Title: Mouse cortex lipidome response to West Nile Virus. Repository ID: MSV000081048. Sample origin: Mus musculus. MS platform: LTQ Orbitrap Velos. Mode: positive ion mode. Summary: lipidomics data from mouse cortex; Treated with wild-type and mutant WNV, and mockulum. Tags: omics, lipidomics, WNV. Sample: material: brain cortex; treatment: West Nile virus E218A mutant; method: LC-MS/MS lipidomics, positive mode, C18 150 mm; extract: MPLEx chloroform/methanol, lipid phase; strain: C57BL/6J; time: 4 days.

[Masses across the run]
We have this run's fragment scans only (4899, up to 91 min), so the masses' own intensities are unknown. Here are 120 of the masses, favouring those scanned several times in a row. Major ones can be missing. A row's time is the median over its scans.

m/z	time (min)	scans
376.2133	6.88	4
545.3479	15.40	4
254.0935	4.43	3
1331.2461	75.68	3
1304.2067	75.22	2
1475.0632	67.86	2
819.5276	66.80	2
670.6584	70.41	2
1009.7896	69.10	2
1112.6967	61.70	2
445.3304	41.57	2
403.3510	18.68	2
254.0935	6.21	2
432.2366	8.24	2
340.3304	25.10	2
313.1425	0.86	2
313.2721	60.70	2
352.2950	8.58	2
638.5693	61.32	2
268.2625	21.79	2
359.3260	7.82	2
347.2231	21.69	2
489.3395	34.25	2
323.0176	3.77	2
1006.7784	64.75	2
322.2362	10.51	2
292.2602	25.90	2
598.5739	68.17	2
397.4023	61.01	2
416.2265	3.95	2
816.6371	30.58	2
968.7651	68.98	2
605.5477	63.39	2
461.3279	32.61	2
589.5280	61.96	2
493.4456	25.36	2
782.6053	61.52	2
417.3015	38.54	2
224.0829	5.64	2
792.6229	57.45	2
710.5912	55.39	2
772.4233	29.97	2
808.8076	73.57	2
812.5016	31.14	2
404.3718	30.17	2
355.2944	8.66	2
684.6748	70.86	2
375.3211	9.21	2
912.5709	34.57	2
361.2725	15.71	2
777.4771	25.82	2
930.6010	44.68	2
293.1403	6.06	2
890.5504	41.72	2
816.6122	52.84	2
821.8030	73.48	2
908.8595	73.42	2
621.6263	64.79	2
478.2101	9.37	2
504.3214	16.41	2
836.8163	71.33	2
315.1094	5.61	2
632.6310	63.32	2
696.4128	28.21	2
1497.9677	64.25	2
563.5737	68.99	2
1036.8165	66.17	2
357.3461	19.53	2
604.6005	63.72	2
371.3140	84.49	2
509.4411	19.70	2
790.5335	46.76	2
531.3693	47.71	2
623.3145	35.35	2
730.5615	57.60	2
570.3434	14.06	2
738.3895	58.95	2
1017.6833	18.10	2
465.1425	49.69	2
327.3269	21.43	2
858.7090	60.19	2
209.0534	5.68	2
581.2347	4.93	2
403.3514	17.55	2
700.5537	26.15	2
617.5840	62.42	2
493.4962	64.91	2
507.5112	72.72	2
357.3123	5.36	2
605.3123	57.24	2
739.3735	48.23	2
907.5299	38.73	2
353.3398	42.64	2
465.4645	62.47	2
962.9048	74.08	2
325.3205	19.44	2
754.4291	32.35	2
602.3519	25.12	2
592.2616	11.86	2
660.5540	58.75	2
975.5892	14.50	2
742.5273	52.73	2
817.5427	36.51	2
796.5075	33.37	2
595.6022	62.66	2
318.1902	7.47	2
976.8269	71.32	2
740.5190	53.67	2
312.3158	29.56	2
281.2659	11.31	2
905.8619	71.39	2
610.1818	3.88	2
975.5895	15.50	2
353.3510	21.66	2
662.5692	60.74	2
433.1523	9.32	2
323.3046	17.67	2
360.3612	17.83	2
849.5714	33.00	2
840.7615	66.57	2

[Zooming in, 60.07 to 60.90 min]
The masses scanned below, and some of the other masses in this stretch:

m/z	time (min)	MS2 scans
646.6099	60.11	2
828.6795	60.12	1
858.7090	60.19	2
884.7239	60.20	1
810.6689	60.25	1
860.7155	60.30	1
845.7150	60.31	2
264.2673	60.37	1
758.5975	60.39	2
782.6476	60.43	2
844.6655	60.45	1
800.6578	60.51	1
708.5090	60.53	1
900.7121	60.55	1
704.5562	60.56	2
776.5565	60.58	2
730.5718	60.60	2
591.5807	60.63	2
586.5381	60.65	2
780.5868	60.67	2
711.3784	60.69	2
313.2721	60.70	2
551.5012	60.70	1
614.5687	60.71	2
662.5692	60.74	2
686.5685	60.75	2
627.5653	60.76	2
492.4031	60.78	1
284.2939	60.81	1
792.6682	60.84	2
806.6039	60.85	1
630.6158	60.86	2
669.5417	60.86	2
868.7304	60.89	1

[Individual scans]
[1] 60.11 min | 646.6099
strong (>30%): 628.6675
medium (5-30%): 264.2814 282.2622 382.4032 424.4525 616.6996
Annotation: Ion formula C42H80NO3+; adduct and structure open. This scan alone may not settle the call. Some main peaks are unassigned, so the spectrum may be mixed.

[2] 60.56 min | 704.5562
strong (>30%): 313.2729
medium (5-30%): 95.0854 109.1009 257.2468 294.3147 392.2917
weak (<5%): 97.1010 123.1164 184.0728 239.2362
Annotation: [M+H]+ of PE O-34:1, C39H78NO7P.
Annotated peaks:
  95.0854 = C7H11+
  97.1010 = C7H13+
  109.1009 = C8H13+
  123.1164 = C9H15+
  184.0728 = C5H15NO4P+
  239.2362 = C16H31O+
  257.2468 = C16H33O2+
  294.3147 = C20H40N+
  313.2729 = C19H37O3+
  392.2917 = C20H43NO4P+

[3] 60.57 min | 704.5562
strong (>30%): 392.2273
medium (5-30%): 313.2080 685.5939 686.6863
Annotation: Ion formula C39H79NO7P+; adduct and structure open. This scan alone may not settle the call. Some main peaks are unassigned, so the spectrum may be mixed.

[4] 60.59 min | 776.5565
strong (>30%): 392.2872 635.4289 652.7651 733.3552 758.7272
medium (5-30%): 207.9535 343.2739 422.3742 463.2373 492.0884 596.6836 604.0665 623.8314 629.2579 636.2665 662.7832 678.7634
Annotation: Tentative composition C45H79NO7P+.

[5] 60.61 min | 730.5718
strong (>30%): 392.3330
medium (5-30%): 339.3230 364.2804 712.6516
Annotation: Ion formula C41H81NO7P+; adduct and structure open. This scan alone may not settle the call.

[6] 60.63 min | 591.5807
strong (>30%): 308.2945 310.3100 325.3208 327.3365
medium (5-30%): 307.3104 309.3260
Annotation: [M+H]+ of C38H74N2O2; a weak lead is N-[2-[[(Z)-octadec-9-enoyl]amino]ethyl]octadecanamide, CCCCCCCCC=CCCCCCCCC(=O)NCCNC(=O)CCCCCCCCCCCCCCCCC or something close to it.
Annotated peaks:
  307.3104 = C20H39N2+
  308.2945 = C20H38NO+
  309.3260 = C20H41N2+
  310.3100 = C20H40NO+
  325.3208 = C20H41N2O+
  327.3365 = C20H43N2O+

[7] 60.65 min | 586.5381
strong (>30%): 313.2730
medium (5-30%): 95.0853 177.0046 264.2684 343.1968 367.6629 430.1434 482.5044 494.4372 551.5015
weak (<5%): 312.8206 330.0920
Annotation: DG 16:0_16:0, C35H68O5, [M+NH4]+; diacylglycerol by its class-specific fragments.
Annotated peaks:
  95.0853 = C7H11+
  264.2684 = C18H34N+
  313.2730 = C19H37O3+
  551.5015 = C35H67O4+

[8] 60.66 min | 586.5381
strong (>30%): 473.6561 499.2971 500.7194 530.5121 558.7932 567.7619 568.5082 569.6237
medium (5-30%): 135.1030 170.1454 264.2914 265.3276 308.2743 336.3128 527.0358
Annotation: Ion formula C35H72NO5+; adduct and structure open. This scan alone may not settle the call.

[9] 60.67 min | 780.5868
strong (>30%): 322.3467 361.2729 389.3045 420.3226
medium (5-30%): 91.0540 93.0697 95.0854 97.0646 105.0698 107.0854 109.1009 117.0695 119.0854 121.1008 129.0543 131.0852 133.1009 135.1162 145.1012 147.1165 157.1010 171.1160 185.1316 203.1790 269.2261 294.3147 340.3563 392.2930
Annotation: Ion formula C45H83NO7P+; adduct and structure open.
Annotated peaks:
  91.0540 = C7H7+
  93.0697 = C7H9+
  95.0854 = C7H11+
  97.0646 = C6H9O+
  105.0698 = C8H9+
  107.0854 = C8H11+
  109.1009 = C8H13+
  117.0695 = C9H9+
  119.0854 = C9H11+
  121.1008 = C9H13+
  129.0543 = C6H9O3+
  131.0852 = C10H11+
  133.1009 = C10H13+
  135.1162 = C10H15+
  145.1012 = C11H13+
  147.1165 = C11H15+
  157.1010 = C12H13+
  171.1160 = C13H15+
  185.1316 = C14H17+
  203.1790 = C15H23+
  269.2261 = C20H29+
  294.3147 = C20H40N+
  322.3467 = C22H44N+
  340.3563 = C22H46NO+
  361.2729 = C23H37O3+
  389.3045 = C25H41O3+
  420.3226 = C22H47NO4P+

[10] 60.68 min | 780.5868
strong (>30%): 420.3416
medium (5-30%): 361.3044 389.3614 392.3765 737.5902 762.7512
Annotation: Tentative composition C45H83NO7P+. This scan alone may not settle the call.

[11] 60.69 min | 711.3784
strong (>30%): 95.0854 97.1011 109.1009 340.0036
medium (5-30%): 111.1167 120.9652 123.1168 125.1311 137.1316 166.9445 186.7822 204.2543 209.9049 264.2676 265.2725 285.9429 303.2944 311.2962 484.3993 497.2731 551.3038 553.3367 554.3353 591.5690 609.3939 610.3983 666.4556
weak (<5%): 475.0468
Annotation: By mass alone: 137.1316 C10H17+, 123.1168 C9H15+, 111.1167 C8H15+, 109.1009 C8H13+, 97.1011 C7H13+, 95.0854 C7H11+.

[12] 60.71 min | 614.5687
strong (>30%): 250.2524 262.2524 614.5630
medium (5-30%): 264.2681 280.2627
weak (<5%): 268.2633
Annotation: Tentative formulas, best first: C37H76NO5+ 0.73. Under C37H76NO5+: assigned product ions: 280.2627 C18H34NO+, 268.2633 C17H34NO+, 264.2681 C18H34N+, 262.2524 C18H32N+, 250.2524 C17H32N+.

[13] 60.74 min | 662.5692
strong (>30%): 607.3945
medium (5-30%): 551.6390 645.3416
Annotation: Tentative composition C41H76NO5+. This scan alone may not settle the call. Some main peaks are unassigned, so the spectrum may be mixed.

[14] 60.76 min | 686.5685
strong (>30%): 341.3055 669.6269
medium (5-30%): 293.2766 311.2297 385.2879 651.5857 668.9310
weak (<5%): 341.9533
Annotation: Tentative composition C43H76NO5+.
Annotated peaks:
  341.3055 = C21H41O3+

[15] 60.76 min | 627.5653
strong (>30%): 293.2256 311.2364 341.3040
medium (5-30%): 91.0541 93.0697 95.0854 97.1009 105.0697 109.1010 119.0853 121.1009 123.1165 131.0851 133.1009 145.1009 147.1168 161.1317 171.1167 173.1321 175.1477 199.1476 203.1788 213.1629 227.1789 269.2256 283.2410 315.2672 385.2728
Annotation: By mass alone: 173.1321 C13H17+, 171.1167 C13H15+, 161.1317 C12H17+, 147.1168 C11H15+, 145.1009 C11H13+, 133.1009 C10H13+, 131.0851 C10H11+, 123.1165 C9H15+, 121.1009 C9H13+, 119.0853 C9H11+, 109.1010 C8H13+, 105.0697 C8H9+, 97.1009 C7H13+, 95.0854 C7H11+, 93.0697 C7H9+, 91.0541 C7H7+.

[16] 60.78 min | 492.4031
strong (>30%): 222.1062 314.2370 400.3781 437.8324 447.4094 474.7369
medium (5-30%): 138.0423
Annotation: Tentative composition C30H54NO4+. This scan alone may not settle the call.

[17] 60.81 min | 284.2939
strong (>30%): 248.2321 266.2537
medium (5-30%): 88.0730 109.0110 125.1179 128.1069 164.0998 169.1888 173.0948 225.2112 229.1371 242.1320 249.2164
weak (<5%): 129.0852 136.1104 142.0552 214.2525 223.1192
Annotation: Tentative composition C18H38NO+.

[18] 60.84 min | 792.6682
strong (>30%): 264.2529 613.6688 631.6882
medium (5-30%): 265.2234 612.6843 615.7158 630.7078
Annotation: Ion formula C48H90NO7+; adduct and structure open. This scan alone may not settle the call. Some main peaks are unassigned, so the spectrum may be mixed.

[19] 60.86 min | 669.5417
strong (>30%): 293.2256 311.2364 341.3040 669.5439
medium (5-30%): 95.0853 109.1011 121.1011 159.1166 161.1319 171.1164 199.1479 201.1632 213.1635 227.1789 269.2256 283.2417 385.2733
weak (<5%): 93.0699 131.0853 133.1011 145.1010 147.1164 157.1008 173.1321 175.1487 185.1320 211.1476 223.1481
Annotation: DG 18:0_22:6, C43H72O5, [M+H]+ (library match). Chain lengths come from the fragments; sn-positions and double-bond positions are open.
Annotated peaks:
  95.0853 = C7H11+
  109.1011 = C8H13+
  121.1011 = C9H13+
  131.0853 = C10H11+
  133.1011 = C10H13+
  145.1010 = C11H13+
  147.1164 = C11H15+
  157.1008 = C12H13+
  159.1166 = C12H15+
  161.1319 = C12H17+
  171.1164 = C13H15+
  173.1321 = C13H17+
  175.1487 = C13H19+
  185.1320 = C14H17+
  199.1479 = C15H19+
  201.1632 = C15H21+
  211.1476 = C16H19+
  213.1635 = C16H21+
  223.1481 = C17H19+
  227.1789 = C17H23+
  269.2256 = C20H29+
  283.2417 = C21H31+
  293.2256 = C22H29+
  311.2364 = C22H31O+
  341.3040 = C21H41O3+
  385.2733 = C25H37O3+
  669.5439 = C43H73O5+ (precursor)

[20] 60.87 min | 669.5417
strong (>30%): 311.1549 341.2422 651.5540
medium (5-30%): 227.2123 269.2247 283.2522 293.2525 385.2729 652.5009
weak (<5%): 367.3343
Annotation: Ion formula C43H73O5+; adduct and structure open. This scan alone may not settle the call. Some main peaks are unassigned, so the spectrum may be mixed.

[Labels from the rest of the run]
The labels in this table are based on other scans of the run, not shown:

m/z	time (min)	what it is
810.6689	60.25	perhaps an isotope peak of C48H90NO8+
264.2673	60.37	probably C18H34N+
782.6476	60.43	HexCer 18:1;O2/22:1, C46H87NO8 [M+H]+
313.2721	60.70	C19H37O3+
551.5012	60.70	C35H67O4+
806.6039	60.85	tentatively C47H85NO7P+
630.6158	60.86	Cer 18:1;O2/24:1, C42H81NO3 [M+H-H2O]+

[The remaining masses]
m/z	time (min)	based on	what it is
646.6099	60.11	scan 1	probably C42H80NO3+ (the spectrum may be mixed)
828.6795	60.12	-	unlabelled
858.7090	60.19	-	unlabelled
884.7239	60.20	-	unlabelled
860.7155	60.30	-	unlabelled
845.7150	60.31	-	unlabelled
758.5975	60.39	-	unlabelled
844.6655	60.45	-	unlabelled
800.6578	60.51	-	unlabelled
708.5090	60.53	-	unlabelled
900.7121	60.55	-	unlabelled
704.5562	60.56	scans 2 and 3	PE O-34:1, C39H78NO7P [M+H]+
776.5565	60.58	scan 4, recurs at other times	tentatively C45H79NO7P+ (perhaps background, or a peak's tail)
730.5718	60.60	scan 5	probably C41H81NO7P+
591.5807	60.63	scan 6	tentatively N-[2-[[(Z)-octadec-9-enoyl]amino]ethyl]octadecanamide or an isomer, C38H74N2O2 [M+H]+, usually a lab contaminant
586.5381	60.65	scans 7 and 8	DG 16:0_16:0, C35H68O5 [M+NH4]+
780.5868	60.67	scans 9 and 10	C45H83NO7P+
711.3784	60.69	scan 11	unlabelled
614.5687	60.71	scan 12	unlabelled
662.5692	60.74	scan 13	tentatively C41H76NO5+ (the spectrum may be mixed)
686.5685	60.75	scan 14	tentatively C43H76NO5+
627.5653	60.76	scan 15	unlabelled
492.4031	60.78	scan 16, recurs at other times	tentatively C30H54NO4+ (perhaps background, or a peak's tail)
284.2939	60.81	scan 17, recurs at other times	tentatively C18H38NO+ (perhaps background, or a peak's tail)
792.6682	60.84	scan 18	probably C48H90NO7+ (the spectrum may be mixed)
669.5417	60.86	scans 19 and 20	putatively DG 18:0_22:6, C43H72O5 [M+H]+
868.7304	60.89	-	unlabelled